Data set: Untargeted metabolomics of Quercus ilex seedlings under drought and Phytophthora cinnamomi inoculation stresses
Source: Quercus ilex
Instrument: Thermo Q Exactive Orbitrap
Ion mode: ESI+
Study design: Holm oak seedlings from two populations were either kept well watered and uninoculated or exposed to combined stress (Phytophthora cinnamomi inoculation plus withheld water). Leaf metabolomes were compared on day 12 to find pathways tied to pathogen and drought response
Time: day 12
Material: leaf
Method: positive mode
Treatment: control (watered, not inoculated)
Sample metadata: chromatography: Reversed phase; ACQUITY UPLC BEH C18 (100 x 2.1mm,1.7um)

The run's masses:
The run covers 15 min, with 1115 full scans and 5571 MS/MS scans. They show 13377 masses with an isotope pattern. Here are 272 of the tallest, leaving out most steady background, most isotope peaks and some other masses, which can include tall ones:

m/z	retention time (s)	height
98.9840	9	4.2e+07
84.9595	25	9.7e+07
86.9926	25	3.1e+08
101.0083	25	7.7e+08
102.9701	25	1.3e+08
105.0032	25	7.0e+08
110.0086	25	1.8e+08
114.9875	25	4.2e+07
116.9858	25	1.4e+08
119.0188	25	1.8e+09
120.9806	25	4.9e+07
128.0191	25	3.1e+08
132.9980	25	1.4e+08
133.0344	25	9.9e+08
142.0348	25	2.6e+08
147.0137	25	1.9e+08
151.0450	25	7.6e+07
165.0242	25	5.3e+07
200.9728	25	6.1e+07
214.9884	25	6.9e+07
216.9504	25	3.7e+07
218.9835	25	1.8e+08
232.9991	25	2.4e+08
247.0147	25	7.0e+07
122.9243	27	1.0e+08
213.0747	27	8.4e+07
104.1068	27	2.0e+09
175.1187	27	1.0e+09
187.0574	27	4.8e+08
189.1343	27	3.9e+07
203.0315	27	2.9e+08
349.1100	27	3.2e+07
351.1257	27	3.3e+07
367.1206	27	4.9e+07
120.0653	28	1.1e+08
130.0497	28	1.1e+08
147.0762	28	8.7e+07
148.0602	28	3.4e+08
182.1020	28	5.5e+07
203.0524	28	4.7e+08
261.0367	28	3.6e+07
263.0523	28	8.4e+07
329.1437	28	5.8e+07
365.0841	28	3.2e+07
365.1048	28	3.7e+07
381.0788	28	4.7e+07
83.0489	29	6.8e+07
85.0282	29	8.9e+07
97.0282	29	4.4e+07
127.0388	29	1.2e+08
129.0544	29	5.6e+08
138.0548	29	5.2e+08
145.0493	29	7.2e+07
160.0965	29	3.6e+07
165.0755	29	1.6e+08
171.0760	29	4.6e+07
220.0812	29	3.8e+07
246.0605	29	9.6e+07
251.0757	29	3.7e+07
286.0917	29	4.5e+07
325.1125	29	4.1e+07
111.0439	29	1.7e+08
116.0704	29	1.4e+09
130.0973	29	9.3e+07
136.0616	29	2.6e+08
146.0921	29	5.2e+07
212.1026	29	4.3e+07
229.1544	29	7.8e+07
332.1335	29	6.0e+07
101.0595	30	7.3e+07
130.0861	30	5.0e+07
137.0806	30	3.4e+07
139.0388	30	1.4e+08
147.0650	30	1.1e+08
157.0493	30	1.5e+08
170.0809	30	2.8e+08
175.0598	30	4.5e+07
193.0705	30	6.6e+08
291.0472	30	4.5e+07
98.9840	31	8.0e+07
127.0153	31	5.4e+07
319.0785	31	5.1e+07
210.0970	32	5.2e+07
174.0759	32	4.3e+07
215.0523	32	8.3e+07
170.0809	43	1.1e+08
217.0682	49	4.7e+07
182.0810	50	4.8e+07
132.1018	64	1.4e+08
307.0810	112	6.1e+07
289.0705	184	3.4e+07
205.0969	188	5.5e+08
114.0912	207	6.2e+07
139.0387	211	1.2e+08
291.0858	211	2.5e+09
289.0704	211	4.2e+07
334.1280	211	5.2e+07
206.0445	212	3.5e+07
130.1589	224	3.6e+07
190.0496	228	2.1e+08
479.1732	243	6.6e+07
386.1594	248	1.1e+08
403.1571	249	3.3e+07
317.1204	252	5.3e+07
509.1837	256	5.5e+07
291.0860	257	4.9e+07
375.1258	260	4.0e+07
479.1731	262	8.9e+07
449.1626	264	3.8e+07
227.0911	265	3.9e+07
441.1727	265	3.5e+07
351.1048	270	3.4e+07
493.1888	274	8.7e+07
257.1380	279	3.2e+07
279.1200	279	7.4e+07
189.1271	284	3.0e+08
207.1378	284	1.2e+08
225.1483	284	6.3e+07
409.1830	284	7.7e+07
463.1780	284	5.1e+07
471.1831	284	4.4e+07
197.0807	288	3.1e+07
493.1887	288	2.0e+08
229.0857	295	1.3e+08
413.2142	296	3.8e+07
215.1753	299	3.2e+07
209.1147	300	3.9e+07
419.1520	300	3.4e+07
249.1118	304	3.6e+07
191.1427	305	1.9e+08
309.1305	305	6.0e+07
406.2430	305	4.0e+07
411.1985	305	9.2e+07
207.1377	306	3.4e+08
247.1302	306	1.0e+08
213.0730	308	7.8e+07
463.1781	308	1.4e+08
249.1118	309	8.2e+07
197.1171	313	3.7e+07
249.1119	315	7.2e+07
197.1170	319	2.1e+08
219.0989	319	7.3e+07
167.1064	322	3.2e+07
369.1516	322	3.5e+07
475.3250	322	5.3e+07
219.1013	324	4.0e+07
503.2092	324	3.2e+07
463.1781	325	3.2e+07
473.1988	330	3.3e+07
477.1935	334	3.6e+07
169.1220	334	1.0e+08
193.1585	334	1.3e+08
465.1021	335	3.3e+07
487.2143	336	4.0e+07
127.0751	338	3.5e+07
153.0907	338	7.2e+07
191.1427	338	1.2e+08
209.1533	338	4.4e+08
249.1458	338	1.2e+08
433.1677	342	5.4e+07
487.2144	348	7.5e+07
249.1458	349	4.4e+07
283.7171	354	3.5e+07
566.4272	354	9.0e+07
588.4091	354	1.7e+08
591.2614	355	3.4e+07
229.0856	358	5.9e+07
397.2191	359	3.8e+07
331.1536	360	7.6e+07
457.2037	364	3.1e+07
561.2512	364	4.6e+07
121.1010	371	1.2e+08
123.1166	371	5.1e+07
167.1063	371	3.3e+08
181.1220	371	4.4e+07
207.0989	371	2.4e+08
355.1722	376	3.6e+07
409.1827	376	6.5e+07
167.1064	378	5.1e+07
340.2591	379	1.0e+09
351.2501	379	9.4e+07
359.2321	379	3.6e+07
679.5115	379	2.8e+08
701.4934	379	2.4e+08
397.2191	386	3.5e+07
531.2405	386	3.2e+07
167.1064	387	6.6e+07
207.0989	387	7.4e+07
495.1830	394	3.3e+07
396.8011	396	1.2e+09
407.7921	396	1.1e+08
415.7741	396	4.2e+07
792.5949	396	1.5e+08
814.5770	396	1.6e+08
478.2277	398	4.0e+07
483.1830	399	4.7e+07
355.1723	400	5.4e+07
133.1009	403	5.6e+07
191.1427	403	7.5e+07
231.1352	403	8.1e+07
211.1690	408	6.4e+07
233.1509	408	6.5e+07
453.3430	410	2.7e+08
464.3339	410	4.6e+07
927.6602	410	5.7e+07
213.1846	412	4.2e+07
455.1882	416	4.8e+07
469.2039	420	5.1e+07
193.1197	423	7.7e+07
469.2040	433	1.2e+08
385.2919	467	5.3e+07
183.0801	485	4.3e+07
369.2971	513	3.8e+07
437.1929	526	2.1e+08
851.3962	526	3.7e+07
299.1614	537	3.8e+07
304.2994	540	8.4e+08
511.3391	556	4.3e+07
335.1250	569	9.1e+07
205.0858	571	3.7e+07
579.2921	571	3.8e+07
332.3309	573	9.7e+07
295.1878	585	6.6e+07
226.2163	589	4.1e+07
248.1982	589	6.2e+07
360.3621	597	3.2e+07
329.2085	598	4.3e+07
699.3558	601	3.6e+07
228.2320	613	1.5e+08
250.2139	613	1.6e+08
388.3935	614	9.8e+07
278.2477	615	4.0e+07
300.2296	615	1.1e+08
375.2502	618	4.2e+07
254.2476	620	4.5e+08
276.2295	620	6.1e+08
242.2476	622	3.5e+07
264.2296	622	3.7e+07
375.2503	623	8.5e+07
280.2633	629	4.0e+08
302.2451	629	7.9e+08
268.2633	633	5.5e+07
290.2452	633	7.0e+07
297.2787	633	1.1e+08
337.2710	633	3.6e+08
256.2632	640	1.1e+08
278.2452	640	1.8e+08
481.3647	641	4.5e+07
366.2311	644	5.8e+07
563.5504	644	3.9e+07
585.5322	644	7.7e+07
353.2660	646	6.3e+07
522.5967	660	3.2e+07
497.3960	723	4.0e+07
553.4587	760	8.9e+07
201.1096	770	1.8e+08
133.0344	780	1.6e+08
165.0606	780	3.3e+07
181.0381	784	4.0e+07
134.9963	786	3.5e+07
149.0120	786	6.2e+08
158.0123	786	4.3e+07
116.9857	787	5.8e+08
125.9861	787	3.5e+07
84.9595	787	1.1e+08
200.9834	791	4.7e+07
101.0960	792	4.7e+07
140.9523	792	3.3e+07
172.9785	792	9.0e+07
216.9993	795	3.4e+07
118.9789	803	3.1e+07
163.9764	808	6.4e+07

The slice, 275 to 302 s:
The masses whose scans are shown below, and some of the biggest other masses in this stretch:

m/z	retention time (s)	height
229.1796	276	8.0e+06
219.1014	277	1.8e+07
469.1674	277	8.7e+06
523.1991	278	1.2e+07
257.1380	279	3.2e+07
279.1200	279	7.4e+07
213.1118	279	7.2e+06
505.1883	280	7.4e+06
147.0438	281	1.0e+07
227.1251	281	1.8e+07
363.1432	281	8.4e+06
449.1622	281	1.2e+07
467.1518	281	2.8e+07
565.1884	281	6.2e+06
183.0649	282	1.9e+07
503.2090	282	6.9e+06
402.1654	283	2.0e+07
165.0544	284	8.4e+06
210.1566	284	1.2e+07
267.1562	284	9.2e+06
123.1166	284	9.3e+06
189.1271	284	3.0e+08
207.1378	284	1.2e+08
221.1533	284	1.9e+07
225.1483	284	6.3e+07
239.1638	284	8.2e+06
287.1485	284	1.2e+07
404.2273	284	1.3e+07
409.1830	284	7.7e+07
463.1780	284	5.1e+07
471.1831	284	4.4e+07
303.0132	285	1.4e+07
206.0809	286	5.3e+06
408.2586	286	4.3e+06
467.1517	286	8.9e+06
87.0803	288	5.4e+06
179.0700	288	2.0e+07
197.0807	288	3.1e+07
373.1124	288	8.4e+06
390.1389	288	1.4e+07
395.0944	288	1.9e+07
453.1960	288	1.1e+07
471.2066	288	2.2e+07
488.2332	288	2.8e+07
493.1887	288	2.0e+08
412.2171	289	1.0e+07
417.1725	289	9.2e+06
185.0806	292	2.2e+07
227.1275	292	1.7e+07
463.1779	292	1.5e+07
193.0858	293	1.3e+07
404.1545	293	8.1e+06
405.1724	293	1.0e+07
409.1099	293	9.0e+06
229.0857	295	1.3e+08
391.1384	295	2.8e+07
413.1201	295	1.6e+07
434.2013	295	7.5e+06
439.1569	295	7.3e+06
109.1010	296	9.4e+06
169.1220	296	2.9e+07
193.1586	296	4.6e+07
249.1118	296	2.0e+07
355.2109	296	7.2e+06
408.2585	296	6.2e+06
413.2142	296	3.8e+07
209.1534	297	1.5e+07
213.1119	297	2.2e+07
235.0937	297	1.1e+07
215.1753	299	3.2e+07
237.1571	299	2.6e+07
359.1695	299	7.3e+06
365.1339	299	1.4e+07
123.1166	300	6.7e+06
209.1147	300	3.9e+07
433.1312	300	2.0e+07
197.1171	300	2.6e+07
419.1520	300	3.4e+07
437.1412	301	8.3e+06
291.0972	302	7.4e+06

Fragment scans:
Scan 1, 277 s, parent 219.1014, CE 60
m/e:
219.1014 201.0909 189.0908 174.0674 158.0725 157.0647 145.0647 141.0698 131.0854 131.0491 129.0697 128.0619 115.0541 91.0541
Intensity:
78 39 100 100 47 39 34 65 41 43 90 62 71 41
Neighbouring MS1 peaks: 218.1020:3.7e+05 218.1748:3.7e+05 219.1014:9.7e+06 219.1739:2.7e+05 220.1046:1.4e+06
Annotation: Ion formula C13H15O3+; adduct and structure open.
Annotated peaks:
  91.0541: C7H7+
  115.0541: C9H7+
  128.0619: C10H8+•
  129.0697: C10H9+ loss of C3H6O3
  131.0491: C9H7O+ loss of C4H8O2
  131.0854: C10H11+ loss of C3H4O3
  141.0698: C11H9+ loss of C2H6O3
  145.0647: C10H9O+ loss of C3H6O2
  157.0647: C11H9O+ loss of C2H6O2
  158.0725: C11H10O+•
  174.0674: C11H10O2+•
  189.0908: C12H13O2+ loss of CH2O
  201.0909: C13H13O2+ loss of H2O
  219.1014: C13H15O3+ (precursor)

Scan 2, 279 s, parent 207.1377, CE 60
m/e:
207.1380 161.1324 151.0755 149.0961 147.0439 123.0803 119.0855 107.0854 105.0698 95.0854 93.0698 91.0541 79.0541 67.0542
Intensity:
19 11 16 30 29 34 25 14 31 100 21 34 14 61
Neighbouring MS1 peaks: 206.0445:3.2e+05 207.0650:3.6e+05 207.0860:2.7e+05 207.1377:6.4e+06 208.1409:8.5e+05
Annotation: Ion formula C13H19O2+; adduct and structure open.
Structure candidates for C13H18O2 [M+H]+, most likely first:
  4-Oxo-b-ionone, CC(=O)C=CC1=C(C)C(=O)CCC1(C)C (0.08)
  3,5,5-trimethyl-4-[(E)-3-oxobut-1-enyl]cyclohex-2-en-1-one, CC(=O)C=CC1C(C)=CC(=O)CC1(C)C (0.05)
  none of these (0.87)
Annotated peaks:
  67.0542: C5H7+
  79.0541: C6H7+
  91.0541: C7H7+
  93.0698: C7H9+
  95.0854: C7H11+
  105.0698: C8H9+
  107.0854: C8H11+
  119.0855: C9H11+ loss of C4H8O2
  123.0803: C8H11O+ loss of C5H8O
  149.0961: C10H13O+ loss of C3H6O
  151.0755: C9H11O2+ loss of C4H8
  161.1324: C12H17+ loss of CH2O2
  207.1380: C13H19O2+ (precursor)

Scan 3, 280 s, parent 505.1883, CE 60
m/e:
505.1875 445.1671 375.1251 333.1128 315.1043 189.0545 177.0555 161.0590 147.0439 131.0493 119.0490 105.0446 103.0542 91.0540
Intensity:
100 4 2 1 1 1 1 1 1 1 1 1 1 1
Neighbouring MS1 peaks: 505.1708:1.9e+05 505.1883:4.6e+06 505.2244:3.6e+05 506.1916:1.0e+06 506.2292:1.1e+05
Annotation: Precursor loses C2H4O2 to 445.1671. By mass alone: 105.0446 C6H5N2+, 103.0542 C8H7+, 91.0540 C7H7+. Commonly read as 91.0540 (benzyl or tropylium), though other structures fit.

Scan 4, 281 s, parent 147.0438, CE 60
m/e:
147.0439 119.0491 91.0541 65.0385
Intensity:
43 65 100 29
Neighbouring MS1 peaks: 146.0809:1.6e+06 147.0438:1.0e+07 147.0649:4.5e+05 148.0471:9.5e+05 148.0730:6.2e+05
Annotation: Ion formula C9H7O2+; adduct and structure open.
Annotated peaks:
  65.0385: C5H5+ loss of C4H2O2
  91.0541: C7H7+ loss of C2O2
  119.0491: C8H7O+ loss of CO
  147.0439: C9H7O2+ (precursor)

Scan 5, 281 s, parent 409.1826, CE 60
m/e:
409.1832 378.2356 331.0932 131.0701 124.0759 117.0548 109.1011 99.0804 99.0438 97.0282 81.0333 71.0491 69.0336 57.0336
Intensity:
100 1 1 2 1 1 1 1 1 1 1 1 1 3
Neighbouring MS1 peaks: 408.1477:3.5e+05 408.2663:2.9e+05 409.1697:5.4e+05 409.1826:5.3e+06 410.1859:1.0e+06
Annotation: C19H30NaO8+; most likely C19H30O8 as [M+Na]+. No structure assigned. This ion alone may not settle the call.
Annotated peaks:
  57.0336: C3H5O+
  69.0336: C4H5O+
  71.0491: C4H7O+
  81.0333: C5H5O+
  97.0282: C5H5O2+
  99.0438: C5H7O2+
  99.0804: C6H11O+
  109.1011: C8H13+
  117.0548: C5H9O3+
  131.0701: C6H11O3+
  409.1832: C19H30NaO8+ (precursor)

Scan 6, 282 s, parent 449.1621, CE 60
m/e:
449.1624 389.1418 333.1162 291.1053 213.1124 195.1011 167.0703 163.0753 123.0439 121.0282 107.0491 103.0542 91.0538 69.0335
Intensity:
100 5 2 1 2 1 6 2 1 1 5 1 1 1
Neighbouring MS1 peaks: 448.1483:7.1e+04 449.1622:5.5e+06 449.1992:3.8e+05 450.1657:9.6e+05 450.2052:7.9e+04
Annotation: C17H30NaO12+; most likely C17H30O12 as [M+Na]+. No structure assigned.
Annotated peaks:
  69.0335: C4H5O+
  91.0538: C7H7+
  103.0542: C8H7+
  107.0491: C7H7O+
  121.0282: C7H5O2+
  123.0439: C7H7O2+
  163.0753: C10H11O2+
  167.0703: C9H11O3+
  195.1011: C11H15O3+
  213.1124: C11H17O4+
  291.1053: C10H20NaO8+
  333.1162: C12H22NaO9+
  389.1418: C15H26NaO10+ loss of C2H4O2
  449.1624: C17H30NaO12+ (precursor)

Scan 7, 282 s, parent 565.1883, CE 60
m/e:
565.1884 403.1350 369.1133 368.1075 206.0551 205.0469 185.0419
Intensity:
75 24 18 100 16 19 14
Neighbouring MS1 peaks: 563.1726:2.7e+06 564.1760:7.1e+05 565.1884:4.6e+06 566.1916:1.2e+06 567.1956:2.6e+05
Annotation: C25H34NaO13+; most likely C25H34O13 as [M+Na]+. No structure assigned.
Structure candidates for C25H34O13 [M+Na]+, most likely first:
  COc1cc(C(O)C(CO)Oc2c(O)cc(CCCO)cc2OC2OC(CO)C(O)C(O)C2O)ccc1O (0.13)
  none of these (0.87)
Annotated peaks:
  185.0419: C6H10NaO5+
  205.0469: C9H10NaO4+
  206.0551: C9H11NaO4+•
  368.1075: C15H21NaO9+•
  403.1350: C19H24NaO8+
  565.1884: C25H34NaO13+ (precursor)

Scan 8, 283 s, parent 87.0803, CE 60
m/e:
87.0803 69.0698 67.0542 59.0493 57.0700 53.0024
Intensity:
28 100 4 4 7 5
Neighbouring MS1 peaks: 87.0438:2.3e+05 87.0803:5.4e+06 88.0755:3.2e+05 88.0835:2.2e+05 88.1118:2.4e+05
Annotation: C5H11O+; most likely C5H10O as [M+H]+. No structure assigned.
Structure candidates for C5H10O [M+H]+, most likely first:
  Cyclopentanol, OC1CCCC1 (0.25)
  2-Methyltetrahydrofuran, CC1CCCO1 (0.05)
  Isoprenol, C=C(C)CCO (0.04)
  Tetrahydropyran, C1CCOCC1 (0.03)
  none of these (0.63)
Annotated peaks:
  57.0700: C4H9+ loss of CH2O
  69.0698: C5H9+ loss of H2O
  87.0803: C5H11O+ (precursor)

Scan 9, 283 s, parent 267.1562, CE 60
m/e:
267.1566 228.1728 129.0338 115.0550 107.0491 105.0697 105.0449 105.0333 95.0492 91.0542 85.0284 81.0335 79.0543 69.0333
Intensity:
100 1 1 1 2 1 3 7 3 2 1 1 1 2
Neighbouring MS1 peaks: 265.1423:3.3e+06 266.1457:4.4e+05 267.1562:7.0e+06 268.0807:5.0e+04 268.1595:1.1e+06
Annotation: Ion formula probably C13H24NaO4+.
Annotated peaks:
  69.0333: C4H5O+
  79.0543: C6H7+
  81.0335: C5H5O+
  85.0284: C4H5O2+
  91.0542: C7H7+
  95.0492: C6H7O+
  105.0333: C7H5O+
  105.0697: C8H9+
  107.0491: C7H7O+
  115.0550: C9H7+
  267.1566: C13H24NaO4+ (precursor)

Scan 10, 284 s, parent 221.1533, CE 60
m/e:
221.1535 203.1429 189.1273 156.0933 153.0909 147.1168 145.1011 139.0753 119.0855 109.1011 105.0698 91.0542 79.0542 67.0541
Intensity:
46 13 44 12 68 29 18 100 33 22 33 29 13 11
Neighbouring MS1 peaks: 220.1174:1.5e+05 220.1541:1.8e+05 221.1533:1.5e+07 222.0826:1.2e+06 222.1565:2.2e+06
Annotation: Ion formula C14H21O2+; adduct and structure open.
Annotated peaks:
  67.0541: C5H7+
  79.0542: C6H7+
  91.0542: C7H7+
  105.0698: C8H9+
  109.1011: C8H13+
  119.0855: C9H11+
  139.0753: C8H11O2+ loss of C6H10
  145.1011: C11H13+ loss of C3H8O2
  147.1168: C11H15+ loss of C3H6O2
  153.0909: C9H13O2+ loss of C5H8
  156.0933: C12H12+•
  189.1273: C13H17O+ loss of CH4O
  203.1429: C14H19O+ loss of H2O
  221.1535: C14H21O2+ (precursor)

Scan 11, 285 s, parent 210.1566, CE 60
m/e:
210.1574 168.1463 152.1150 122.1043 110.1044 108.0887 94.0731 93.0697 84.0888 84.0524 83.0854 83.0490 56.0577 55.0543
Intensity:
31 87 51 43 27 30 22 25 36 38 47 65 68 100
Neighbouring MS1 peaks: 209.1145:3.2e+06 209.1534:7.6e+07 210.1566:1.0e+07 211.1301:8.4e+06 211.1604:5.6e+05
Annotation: Ion formula C13H21O2+; adduct and structure open. What was isolated is the M+1 isotope of that ion.

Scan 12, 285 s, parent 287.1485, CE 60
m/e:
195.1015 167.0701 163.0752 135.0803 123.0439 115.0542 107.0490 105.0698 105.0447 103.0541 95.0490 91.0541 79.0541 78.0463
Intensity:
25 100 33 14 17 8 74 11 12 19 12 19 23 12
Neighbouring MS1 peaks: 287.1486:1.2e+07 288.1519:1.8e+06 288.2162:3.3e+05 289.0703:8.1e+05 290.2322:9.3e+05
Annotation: [M+H]+ of C14H22O6; a weak lead is COc1cc(CCCO)cc(OC)c1OC(CO)CO or something close to it.
Structure candidates for C14H22O6 [M+H]+, most likely first:
  COc1cc(CCCO)cc(OC)c1OC(CO)CO (0.37)
  none of these (0.63)
Annotated peaks:
  78.0463: C6H6+•
  79.0541: C6H7+
  91.0541: C7H7+
  95.0490: C6H7O+
  103.0541: C8H7+
  105.0698: C8H9+
  107.0490: C7H7O+
  115.0542: C9H7+
  123.0439: C7H7O2+
  135.0803: C9H11O+
  167.0701: C9H11O3+
  195.1015: C11H15O3+ loss of C3H8O3

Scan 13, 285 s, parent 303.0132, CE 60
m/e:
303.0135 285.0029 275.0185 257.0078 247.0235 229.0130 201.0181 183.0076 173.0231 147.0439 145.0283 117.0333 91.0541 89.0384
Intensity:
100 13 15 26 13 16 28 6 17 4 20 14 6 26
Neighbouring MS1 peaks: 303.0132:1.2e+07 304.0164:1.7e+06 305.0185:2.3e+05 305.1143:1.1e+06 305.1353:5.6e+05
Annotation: Level 2: Ellagic acid | C14H6O8 | [M+H]+ | O=c1oc2c(O)c(O)cc3c(=O)oc4c(O)c(O)cc1c4c23.
Annotated peaks:
  247.0235: C12H7O6+ loss of C2O2
  275.0185: C13H7O7+ loss of CO
  303.0135: C14H7O8+ (precursor)

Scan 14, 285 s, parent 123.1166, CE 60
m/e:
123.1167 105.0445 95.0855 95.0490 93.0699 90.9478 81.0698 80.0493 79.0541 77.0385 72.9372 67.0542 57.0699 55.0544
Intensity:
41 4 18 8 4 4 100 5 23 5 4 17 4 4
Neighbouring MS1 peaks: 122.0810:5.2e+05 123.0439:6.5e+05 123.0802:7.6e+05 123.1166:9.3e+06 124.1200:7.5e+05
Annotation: Ion formula C9H15+; adduct and structure open. May be an in-source fragment.
Annotated peaks:
  55.0544: C4H7+ loss of C5H8
  67.0542: C5H7+ loss of C4H8
  79.0541: C6H7+ loss of C3H8
  81.0698: C6H9+ loss of C3H6
  93.0699: C7H9+ loss of C2H6
  95.0855: C7H11+ loss of C2H4
  123.1167: C9H15+ (precursor)

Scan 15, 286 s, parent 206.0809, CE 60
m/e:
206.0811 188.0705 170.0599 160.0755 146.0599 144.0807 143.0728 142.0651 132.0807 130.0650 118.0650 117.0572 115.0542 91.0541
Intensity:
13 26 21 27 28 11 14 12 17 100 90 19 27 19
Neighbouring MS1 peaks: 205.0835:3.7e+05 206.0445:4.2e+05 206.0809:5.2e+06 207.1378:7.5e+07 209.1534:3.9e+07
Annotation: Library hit: Indolelactic acid; C11H11NO3; [M+H]+; O=C(O)C(O)Cc1c[nH]c2ccccc12.
Annotated peaks:
  91.0541: C7H7+
  115.0542: C9H7+ loss of C2H5NO3
  117.0572: C8H7N+•
  118.0650: C8H8N+ (*c1c[nH]c2ccccc12)
  130.0650: C9H8N+ indolylmethyl (quinolinium)
  132.0807: C9H10N+ (*Cc1c[nH]c2ccccc12)
  142.0651: C10H8N+ loss of CH2O2 + H2O
  143.0728: C10H9N+•
  144.0807: C10H10N+ loss of CH2O3
  146.0599: C9H8NO+ loss of C2H4O2
  160.0755: C10H10NO+ loss of CH2O2
  170.0599: C11H8NO+ loss of 2 H2O
  188.0705: C11H10NO2+ loss of H2O
  206.0811: C11H12NO3+ (precursor)

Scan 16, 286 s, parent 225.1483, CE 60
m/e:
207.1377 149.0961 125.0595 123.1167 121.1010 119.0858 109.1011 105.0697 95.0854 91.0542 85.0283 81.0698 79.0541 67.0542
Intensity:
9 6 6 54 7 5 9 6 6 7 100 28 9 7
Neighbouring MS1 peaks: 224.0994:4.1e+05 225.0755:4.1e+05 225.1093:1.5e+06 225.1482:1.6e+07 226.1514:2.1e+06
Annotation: Ion formula C13H21O3+; adduct and structure open.
Annotated peaks:
  67.0542: C5H7+
  79.0541: C6H7+
  81.0698: C6H9+
  85.0283: C4H5O2+
  91.0542: C7H7+
  95.0854: C7H11+
  105.0697: C8H9+
  109.1011: C8H13+
  119.0858: C9H11+
  121.1010: C9H13+
  123.1167: C9H15+
  125.0595: C7H9O2+
  149.0961: C10H13O+ loss of C3H8O2
  207.1377: C13H19O2+ loss of H2O

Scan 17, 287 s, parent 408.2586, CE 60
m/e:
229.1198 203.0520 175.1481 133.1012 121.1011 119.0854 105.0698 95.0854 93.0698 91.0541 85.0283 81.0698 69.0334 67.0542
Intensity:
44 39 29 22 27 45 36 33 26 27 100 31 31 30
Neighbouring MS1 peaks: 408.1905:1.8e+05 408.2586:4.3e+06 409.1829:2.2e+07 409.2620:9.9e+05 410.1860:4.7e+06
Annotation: By mass alone: 133.1012 C10H13+, 121.1011 C9H13+, 119.0854 C9H11+, 105.0698 C8H9+, 95.0854 C7H11+, 93.0698 C7H9+, 91.0541 C7H7+, 85.0283 C4H5O2+, 81.0698 C6H9+, 69.0334 C4H5O+, 67.0542 C5H7+. Commonly read as 91.0541 (benzyl or tropylium), though other structures fit.

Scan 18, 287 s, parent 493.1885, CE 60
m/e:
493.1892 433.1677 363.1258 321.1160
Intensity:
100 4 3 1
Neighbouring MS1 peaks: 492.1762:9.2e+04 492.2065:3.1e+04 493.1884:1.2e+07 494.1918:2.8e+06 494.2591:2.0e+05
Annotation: C19H34NaO13+; most likely C19H34O13 as [M+Na]+. No structure assigned.
Annotated peaks:
  321.1160: C11H22NaO9+
  363.1258: C13H24NaO10+
  433.1677: C17H30NaO11+ loss of C2H4O2
  493.1892: C19H34NaO13+ (precursor)

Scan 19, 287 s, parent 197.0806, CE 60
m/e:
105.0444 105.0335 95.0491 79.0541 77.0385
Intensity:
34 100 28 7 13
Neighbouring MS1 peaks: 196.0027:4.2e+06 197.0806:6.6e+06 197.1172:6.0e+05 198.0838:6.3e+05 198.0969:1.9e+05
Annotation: C10H13O4+; most likely C10H12O4 as [M+H]+. No structure assigned.
Structure candidates for C10H12O4 [M+H]+, most likely first:
  2,3-dihydroxypropyl benzoate, O=C(OCC(O)CO)c1ccccc1 (0.12)
  none of these (0.88)
Annotated peaks:
  77.0385: C6H5+
  79.0541: C6H7+
  95.0491: C6H7O+
  105.0335: C7H5O+ loss of C3H8O3

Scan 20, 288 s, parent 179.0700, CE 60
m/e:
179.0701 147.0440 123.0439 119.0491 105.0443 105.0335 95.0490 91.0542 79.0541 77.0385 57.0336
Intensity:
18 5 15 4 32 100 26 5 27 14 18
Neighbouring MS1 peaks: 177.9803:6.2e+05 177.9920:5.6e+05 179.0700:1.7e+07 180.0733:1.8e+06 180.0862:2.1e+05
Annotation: Comes out with scan 19, and together they fit one molecule, C10H12O4, as [M+H]+ there and [M+H-H2O]+ here. The ion is then C10H11O3+.
Structure candidates, most likely first:
  oxiran-2-ylmethyl benzoate, O=C(OCC1CO1)c1ccccc1 as [M+H]+ (0.08)
  2,3-dihydroxypropyl benzoate, O=C(OCC(O)CO)c1ccccc1 as [M+H-H2O]+ (0.05)
  O=C(OCC=CO)c1ccccc1 as [M+H]+ (in silico) (0.03)
  none of these (0.84)
Annotated peaks:
  57.0336: C3H5O+
  77.0385: C6H5+
  79.0541: C6H7+
  91.0542: C7H7+ loss of C3H4O3
  95.0490: C6H7O+ loss of C4H4O2
  105.0335: C7H5O+ loss of C3H6O2
  123.0439: C7H7O2+ loss of C3H4O
  147.0440: C9H7O2+ loss of CH4O
  179.0701: C10H11O3+ (precursor)

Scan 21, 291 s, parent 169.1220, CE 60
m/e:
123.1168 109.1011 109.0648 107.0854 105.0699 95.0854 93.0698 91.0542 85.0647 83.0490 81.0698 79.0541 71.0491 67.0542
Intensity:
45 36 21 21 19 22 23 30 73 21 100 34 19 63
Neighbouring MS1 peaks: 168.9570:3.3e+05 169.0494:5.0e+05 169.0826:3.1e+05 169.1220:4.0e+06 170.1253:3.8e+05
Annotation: Ion formula C10H17O2+; adduct and structure open.
Annotated peaks:
  67.0542: C5H7+
  71.0491: C4H7O+ loss of C6H10O
  79.0541: C6H7+ loss of C4H10O2
  81.0698: C6H9+ loss of C4H8O2
  83.0490: C5H7O+ loss of C5H10O
  85.0647: C5H9O+ loss of C5H8O
  91.0542: C7H7+
  93.0698: C7H9+ loss of C3H8O2
  95.0854: C7H11+ loss of C3H6O2
  105.0699: C8H9+
  107.0854: C8H11+ loss of C2H6O2
  109.0648: C7H9O+ loss of C3H8O
  109.1011: C8H13+ loss of C2H4O2
  123.1168: C9H15+ loss of CH2O2

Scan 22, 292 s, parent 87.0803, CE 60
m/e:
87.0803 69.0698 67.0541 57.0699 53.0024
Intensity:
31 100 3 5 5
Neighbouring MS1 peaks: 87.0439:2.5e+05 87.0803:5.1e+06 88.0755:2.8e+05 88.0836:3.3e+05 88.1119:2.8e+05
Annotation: C5H11O+; most likely C5H10O as [M+H]+. No structure assigned.
Structure candidates for C5H10O [M+H]+, most likely first:
  Cyclopentanol, OC1CCCC1 (0.25)
  2-Methyltetrahydrofuran, CC1CCCO1 (0.05)
  Isoprenol, C=C(C)CCO (0.04)
  Tetrahydropyran, C1CCOCC1 (0.03)
  none of these (0.63)
Annotated peaks:
  57.0699: C4H9+ loss of CH2O
  69.0698: C5H9+ loss of H2O
  87.0803: C5H11O+ (precursor)

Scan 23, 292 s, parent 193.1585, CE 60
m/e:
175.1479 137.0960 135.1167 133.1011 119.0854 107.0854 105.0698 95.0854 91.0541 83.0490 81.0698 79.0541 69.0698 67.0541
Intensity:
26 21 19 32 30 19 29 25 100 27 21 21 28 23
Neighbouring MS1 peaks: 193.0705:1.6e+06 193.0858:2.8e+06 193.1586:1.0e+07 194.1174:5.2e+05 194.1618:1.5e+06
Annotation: Ion formula C13H21O+; adduct and structure open.
Annotated peaks:
  67.0541: C5H7+
  69.0698: C5H9+
  79.0541: C6H7+
  81.0698: C6H9+
  83.0490: C5H7O+
  91.0541: C7H7+
  95.0854: C7H11+ loss of C6H10O
  105.0698: C8H9+ loss of C5H12O
  107.0854: C8H11+ loss of C5H10O
  119.0854: C9H11+ loss of C4H10O
  133.1011: C10H13+ loss of C3H8O
  135.1167: C10H15+ loss of C3H6O
  137.0960: C9H13O+ loss of C4H8
  175.1479: C13H19+ loss of H2O

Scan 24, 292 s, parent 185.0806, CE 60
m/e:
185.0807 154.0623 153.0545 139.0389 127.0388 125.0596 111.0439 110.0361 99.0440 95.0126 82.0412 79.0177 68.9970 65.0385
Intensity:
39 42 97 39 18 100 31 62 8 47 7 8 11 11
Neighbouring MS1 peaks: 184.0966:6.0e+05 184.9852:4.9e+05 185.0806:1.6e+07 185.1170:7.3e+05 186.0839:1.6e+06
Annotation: C9H13O4+; most likely C9H12O4 as [M+H]+. No structure assigned. Class: Phenols.
Structure candidates for C9H12O4 [M+H]+, most likely first:
  3,4,5-Trimethoxyphenol, COc1cc(O)cc(OC)c1OC (0.20)
  2,4,5-trimethoxyphenol, COc1cc(OC)c(OC)cc1O (0.06)
  2,3,5-trimethoxyphenol, COc1cc(O)c(OC)c(OC)c1 (0.06)
  none of these (0.68)
Annotated peaks:
  65.0385: C5H5+
  68.9970: C3HO2+
  79.0177: C5H3O+
  95.0126: C5H3O2+ loss of C4H10O2
  99.0440: C5H7O2+ loss of C4H6O2
  110.0361: C6H6O2+•
  111.0439: C6H7O2+ loss of C3H6O2
  125.0596: C7H9O2+ loss of C2H4O2
  127.0388: C6H7O3+ loss of C3H6O
  139.0389: C7H7O3+ loss of C2H6O
  153.0545: C8H9O3+ loss of CH4O
  154.0623: C8H10O3+•
  185.0807: C9H13O4+ (precursor)

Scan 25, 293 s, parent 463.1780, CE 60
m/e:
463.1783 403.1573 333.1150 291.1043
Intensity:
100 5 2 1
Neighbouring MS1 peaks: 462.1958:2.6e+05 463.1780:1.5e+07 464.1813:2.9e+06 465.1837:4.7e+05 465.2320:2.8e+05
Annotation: C18H32NaO12+; most likely C18H32O12 as [M+Na]+. No structure assigned.
Annotated peaks:
  291.1043: C10H20NaO8+
  333.1150: C12H22NaO9+
  403.1573: C16H28NaO10+ loss of C2H4O2
  463.1783: C18H32NaO12+ (precursor)

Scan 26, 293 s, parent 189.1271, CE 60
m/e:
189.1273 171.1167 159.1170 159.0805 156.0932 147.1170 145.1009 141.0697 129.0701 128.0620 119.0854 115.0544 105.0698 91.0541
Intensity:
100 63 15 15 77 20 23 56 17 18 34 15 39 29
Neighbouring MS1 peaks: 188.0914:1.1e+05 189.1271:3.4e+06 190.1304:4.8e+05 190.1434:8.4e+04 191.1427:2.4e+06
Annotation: Ion formula C13H17O+; adduct and structure open.
Annotated peaks:
  91.0541: C7H7+ loss of C6H10O
  105.0698: C8H9+ loss of C5H8O
  115.0544: C9H7+ loss of C4H10O
  119.0854: C9H11+ loss of C4H6O
  128.0620: C10H8+•
  129.0701: C10H9+ loss of C3H8O
  141.0697: C11H9+
  145.1009: C11H13+ loss of C2H4O
  147.1170: C11H15+ loss of C2H2O
  156.0932: C12H12+•
  159.0805: C11H11O+ loss of C2H6
  159.1170: C12H15+ loss of CH2O
  171.1167: C13H15+ loss of H2O
  189.1273: C13H17O+ (precursor)

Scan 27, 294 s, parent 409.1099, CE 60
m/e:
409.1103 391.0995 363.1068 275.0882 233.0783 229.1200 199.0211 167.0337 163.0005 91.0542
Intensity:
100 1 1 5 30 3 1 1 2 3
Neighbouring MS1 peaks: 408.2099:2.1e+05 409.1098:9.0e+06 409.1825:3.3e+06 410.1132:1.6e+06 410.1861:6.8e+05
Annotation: Level 3: related to the [M+Na]+ ion of 6-(3-benzoyloxy-2-hydroxypropoxy)-3,4,5-trihydroxyoxane-2-carboxylic acid, O=C(OCC(O)COC1OC(C(=O)O)C(O)C(O)C1O)c1ccccc1, with +CH2 (+14.0157 Da). Formula C17H22O10, [M+Na]+. The scaffold is a hypothesis.
Annotated peaks:
  163.0005: C6H4NaO4+
  199.0211: C6H8NaO6+
  233.0783: C11H14NaO4+
  275.0882: C13H16NaO5+
  391.0995: C17H20NaO9+ loss of H2O
  409.1103: C17H22NaO10+ (precursor)

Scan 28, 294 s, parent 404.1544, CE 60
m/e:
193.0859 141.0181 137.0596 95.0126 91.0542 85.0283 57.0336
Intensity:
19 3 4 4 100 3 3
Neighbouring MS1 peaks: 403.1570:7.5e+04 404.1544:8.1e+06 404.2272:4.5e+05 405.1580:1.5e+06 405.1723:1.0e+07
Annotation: Appears at about the same time as scan 27, and the two masses fit one molecule, C17H22O10, as [M+Na]+ there and [M+NH4]+ here. So this ion is probably C17H26NO10+.
Annotated peaks:
  91.0542: C7H7+
  137.0596: C8H9O2+
  193.0859: C11H13O3+

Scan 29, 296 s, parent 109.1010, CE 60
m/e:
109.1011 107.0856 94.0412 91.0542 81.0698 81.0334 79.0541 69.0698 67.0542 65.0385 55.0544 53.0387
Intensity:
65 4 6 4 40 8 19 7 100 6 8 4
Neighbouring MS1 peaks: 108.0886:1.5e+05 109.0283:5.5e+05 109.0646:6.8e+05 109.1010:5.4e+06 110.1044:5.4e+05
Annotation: Ion formula C8H13+; adduct and structure open.
Annotated peaks:
  53.0387: C4H5+ loss of C4H8
  55.0544: C4H7+ loss of C4H6
  65.0385: C5H5+ loss of C3H8
  67.0542: C5H7+ loss of C3H6
  69.0698: C5H9+ loss of C3H4
  79.0541: C6H7+ loss of C2H6
  81.0698: C6H9+ loss of C2H4
  109.1011: C8H13+ (precursor)

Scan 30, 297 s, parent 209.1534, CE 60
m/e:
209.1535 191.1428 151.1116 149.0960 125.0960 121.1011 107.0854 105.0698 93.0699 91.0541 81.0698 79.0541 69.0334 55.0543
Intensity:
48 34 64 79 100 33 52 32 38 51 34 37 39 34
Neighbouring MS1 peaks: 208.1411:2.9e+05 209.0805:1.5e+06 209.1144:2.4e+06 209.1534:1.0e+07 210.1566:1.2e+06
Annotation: Ion formula C13H21O2+; adduct and structure open.
Annotated peaks:
  55.0543: C4H7+
  69.0334: C4H5O+
  79.0541: C6H7+
  81.0698: C6H9+
  91.0541: C7H7+
  93.0699: C7H9+
  105.0698: C8H9+
  107.0854: C8H11+
  121.1011: C9H13+ loss of C4H8O2
  125.0960: C8H13O+ loss of C5H8O
  149.0960: C10H13O+ loss of C3H8O
  151.1116: C10H15O+ loss of C3H6O
  191.1428: C13H19O+ loss of H2O
  209.1535: C13H21O2+ (precursor)

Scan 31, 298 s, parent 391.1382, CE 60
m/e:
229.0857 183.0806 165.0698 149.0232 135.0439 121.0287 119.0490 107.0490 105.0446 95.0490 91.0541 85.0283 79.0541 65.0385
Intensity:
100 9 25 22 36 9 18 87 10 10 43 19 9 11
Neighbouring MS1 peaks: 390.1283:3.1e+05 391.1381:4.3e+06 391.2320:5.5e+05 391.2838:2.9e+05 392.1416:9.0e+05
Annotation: Level 3: C20H22O8 | [M+H]+ | Piceid or isomer | OCC1OC(Oc2cc(O)cc(C=Cc3ccc(O)cc3)c2)C(O)C(O)C1O Could also be E-Resveratroloside (OCC1OC(Oc2ccc(C=Cc3cc(O)cc(O)c3)cc2)C(O)C(O)C1O).
Annotated peaks:
  85.0283: C4H5O2+
  91.0541: C7H7+
  107.0490: C7H7O+
  119.0490: C8H7O+
  135.0439: C8H7O2+
  165.0698: C13H9+
  183.0806: C13H11O+
  229.0857: C14H13O3+

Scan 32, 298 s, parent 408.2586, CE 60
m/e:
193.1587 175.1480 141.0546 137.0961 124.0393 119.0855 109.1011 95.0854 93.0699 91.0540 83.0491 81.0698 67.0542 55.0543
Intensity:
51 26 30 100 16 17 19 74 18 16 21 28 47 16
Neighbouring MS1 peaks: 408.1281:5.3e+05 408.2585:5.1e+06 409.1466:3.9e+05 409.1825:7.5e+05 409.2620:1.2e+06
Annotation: C19H38NO8+; most likely C19H34O8 as [M+NH4]+. No structure assigned.
Annotated peaks:
  55.0543: C4H7+
  67.0542: C5H7+
  81.0698: C6H9+
  83.0491: C5H7O+
  91.0540: C7H7+
  93.0699: C7H9+
  95.0854: C7H11+
  109.1011: C8H13+
  119.0855: C9H11+
  137.0961: C9H13O+
  141.0546: C7H9O3+
  175.1480: C13H19+
  193.1587: C13H21O+

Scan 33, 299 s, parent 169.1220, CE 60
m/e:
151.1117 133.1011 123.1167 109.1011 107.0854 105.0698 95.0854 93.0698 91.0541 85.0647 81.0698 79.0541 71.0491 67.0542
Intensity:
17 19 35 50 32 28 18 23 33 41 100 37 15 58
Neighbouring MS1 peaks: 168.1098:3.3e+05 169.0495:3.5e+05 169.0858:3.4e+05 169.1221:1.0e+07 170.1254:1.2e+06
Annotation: Ion formula C10H17O2+; adduct and structure open.
Annotated peaks:
  67.0542: C5H7+
  71.0491: C4H7O+ loss of C6H10O
  79.0541: C6H7+ loss of C4H10O2
  81.0698: C6H9+ loss of C4H8O2
  85.0647: C5H9O+ loss of C5H8O
  91.0541: C7H7+
  93.0698: C7H9+ loss of C3H8O2
  95.0854: C7H11+ loss of C3H6O2
  105.0698: C8H9+
  107.0854: C8H11+ loss of C2H6O2
  109.1011: C8H13+ loss of C2H4O2
  123.1167: C9H15+ loss of CH2O2
  133.1011: C10H13+ loss of 2 H2O
  151.1117: C10H15O+ loss of H2O

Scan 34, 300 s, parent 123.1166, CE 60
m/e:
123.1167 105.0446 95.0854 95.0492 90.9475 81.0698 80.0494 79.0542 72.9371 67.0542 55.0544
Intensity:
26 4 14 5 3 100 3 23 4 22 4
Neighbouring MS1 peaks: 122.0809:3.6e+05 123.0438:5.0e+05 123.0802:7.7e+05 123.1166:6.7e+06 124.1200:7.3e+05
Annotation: Ion formula C9H15+; adduct and structure open.
Annotated peaks:
  67.0542: C5H7+ loss of C4H8
  79.0542: C6H7+ loss of C3H8
  81.0698: C6H9+ loss of C3H6
  95.0854: C7H11+ loss of C2H4
  123.1167: C9H15+ (precursor)

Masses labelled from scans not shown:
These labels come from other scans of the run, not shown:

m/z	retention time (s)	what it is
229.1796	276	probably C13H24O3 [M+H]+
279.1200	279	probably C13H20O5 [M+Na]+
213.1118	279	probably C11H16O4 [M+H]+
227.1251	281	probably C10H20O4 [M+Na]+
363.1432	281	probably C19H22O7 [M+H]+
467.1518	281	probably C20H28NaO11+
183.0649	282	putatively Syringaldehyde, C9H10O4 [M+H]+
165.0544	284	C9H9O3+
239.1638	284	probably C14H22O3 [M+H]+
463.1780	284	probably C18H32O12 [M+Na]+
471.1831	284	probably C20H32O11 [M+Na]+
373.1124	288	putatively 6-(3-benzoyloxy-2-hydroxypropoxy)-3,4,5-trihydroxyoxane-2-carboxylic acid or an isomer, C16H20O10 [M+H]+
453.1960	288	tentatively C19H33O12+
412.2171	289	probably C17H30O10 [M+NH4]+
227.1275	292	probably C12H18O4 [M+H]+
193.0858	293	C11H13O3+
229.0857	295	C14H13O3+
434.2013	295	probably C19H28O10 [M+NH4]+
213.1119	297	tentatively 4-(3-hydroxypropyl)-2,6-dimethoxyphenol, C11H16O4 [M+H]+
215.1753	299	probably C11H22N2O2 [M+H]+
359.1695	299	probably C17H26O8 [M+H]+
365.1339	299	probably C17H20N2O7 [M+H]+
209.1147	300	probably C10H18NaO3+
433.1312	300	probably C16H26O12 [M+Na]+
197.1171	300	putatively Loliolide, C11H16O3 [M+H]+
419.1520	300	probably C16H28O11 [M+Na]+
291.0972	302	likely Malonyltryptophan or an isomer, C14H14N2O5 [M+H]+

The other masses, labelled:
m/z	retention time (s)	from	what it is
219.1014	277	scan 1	C13H15O3+
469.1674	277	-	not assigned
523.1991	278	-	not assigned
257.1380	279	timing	probably [M+H]+ of the molecule that gives 279.1200 (C13H20O5)
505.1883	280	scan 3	not assigned
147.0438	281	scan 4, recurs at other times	C9H7O2+ (perhaps background, or a peak's tail)
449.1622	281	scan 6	probably C17H30O12 [M+Na]+
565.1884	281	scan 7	probably C25H34O13 [M+Na]+
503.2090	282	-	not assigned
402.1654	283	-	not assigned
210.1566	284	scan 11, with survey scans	probably an isotope peak of 209.1534
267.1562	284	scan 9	tentatively C13H24NaO4+
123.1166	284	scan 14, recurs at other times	C9H15+ (perhaps background, or a peak's tail)
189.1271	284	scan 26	C13H17O+
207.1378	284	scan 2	C13H19O2+
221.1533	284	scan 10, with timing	probably [M+H-H2O]+ of the molecule that gives 239.1638 (C14H22O3)
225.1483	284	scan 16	C13H21O3+
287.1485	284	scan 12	tentatively COc1cc(CCCO)cc(OC)c1OC(CO)CO or an isomer, C14H22O6 [M+H]+
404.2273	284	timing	probably [M+NH4]+ of the molecule that gives 409.1830 (C19H30O8)
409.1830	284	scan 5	probably C19H30O8 [M+Na]+
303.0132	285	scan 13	putatively Ellagic acid, C14H6O8 [M+H]+
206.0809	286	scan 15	putatively Indolelactic acid, C11H11NO3 [M+H]+
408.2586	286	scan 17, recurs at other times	not assigned (perhaps background, or a peak's tail)
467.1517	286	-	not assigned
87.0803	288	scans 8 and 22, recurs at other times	probably C5H10O [M+H]+ (perhaps background, or a peak's tail)
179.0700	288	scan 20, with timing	probably [M+H-H2O]+ of the molecule that gives 197.0807 (C10H12O4)
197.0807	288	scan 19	probably C10H12O4 [M+H]+
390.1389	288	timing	probably [M+NH4]+ of the molecule that gives 373.1124 (C16H20O10)
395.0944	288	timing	probably [M+Na]+ of the molecule that gives 373.1124 (C16H20O10)
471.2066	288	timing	probably [M+H]+ of the molecule that gives 493.1887 (C19H34O13)
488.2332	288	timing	probably [M+NH4]+ of the molecule that gives 493.1887 (C19H34O13)
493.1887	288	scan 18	probably C19H34O13 [M+Na]+
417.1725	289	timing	probably [M+Na]+ of the molecule that gives 412.2171 (C17H30O10)
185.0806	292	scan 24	probably C9H12O4 [M+H]+
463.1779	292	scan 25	probably C18H32O12 [M+Na]+
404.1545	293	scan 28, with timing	probably [M+NH4]+ of the molecule that gives 409.1099 (C17H22O10)
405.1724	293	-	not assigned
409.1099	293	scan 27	probably C17H22O10 [M+Na]+
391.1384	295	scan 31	tentatively Piceid or an isomer, C20H22O8 [M+H]+
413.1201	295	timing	probably [M+Na]+ of the molecule that gives 391.1384 (tentatively Piceid or an isomer)
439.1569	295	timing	probably [M+Na]+ of the molecule that gives 434.2013 (C19H28O10)
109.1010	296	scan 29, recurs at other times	C8H13+ (perhaps background, or a peak's tail)
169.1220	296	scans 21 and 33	C10H17O2+
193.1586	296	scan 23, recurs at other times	C13H21O+ (perhaps background, or a peak's tail)
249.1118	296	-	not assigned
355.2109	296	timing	probably [M+H-2H2O]+ of the molecule that gives 408.2585 (C19H34O8)
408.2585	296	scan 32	probably C19H34O8 [M+NH4]+
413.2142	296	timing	probably [M+Na]+ of the molecule that gives 408.2585 (C19H34O8)
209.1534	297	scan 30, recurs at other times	C13H21O2+ (perhaps background, or a peak's tail)
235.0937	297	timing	probably [M+Na]+ of the molecule that gives 213.1119 (tentatively 4-(3-hydroxypropyl)-2,6-dimethoxyphenol)
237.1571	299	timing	probably [M+Na]+ of the molecule that gives 215.1753 (C11H22N2O2)
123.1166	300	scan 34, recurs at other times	C9H15+ (perhaps background, or a peak's tail)
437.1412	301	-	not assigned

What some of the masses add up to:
- At 279 s, 2 masses probably come from one molecule, C13H20O5: 279.1200 [M+Na]+ and 257.1380 [M+H]+.
- At 284 s, 2 masses probably come from one molecule, C19H30O8: 409.1830 [M+Na]+ and 404.2273 [M+NH4]+.
- At 284 s, 2 masses probably come from one molecule, C14H22O3: 239.1638 [M+H]+ and 221.1533 [M+H-H2O]+.
- At 288 s, 3 masses probably come from one molecule, putatively 6-(3-benzoyloxy-2-hydroxypropoxy)-3,4,5-trihydroxyoxane-2-carboxylic acid or an isomer (C16H20O10): 373.1124 [M+H]+, 395.0944 [M+Na]+ and 390.1389 [M+NH4]+.
- At 288 s, 3 masses probably come from one molecule, C19H34O13: 493.1887 [M+Na]+, 471.2066 [M+H]+ and 488.2332 [M+NH4]+.
- At 288 s, 2 masses probably come from one molecule, C10H12O4: 197.0807 [M+H]+ and 179.0700 [M+H-H2O]+.
- At 289 s, 2 masses probably come from one molecule, C17H30O10: 412.2171 [M+NH4]+ and 417.1725 [M+Na]+.
- At 293 s, 2 masses probably come from one molecule, C17H22O10: 409.1099 [M+Na]+ and 404.1545 [M+NH4]+.
- At 295 s, 2 masses probably come from one molecule, tentatively Piceid or an isomer (C20H22O8): 391.1384 [M+H]+ and 413.1201 [M+Na]+.
- At 295 s, 2 masses probably come from one molecule, C19H28O10: 434.2013 [M+NH4]+ and 439.1569 [M+Na]+.
- At 296 s, 3 masses probably come from one molecule, C19H34O8: 408.2585 [M+NH4]+, 413.2142 [M+Na]+ and 355.2109 [M+H-2H2O]+.
- At 297 s, 2 masses probably come from one molecule, tentatively 4-(3-hydroxypropyl)-2,6-dimethoxyphenol (C11H16O4): 213.1119 [M+H]+ and 235.0937 [M+Na]+.
- At 299 s, 2 masses probably come from one molecule, C11H22N2O2: 215.1753 [M+H]+ and 237.1571 [M+Na]+.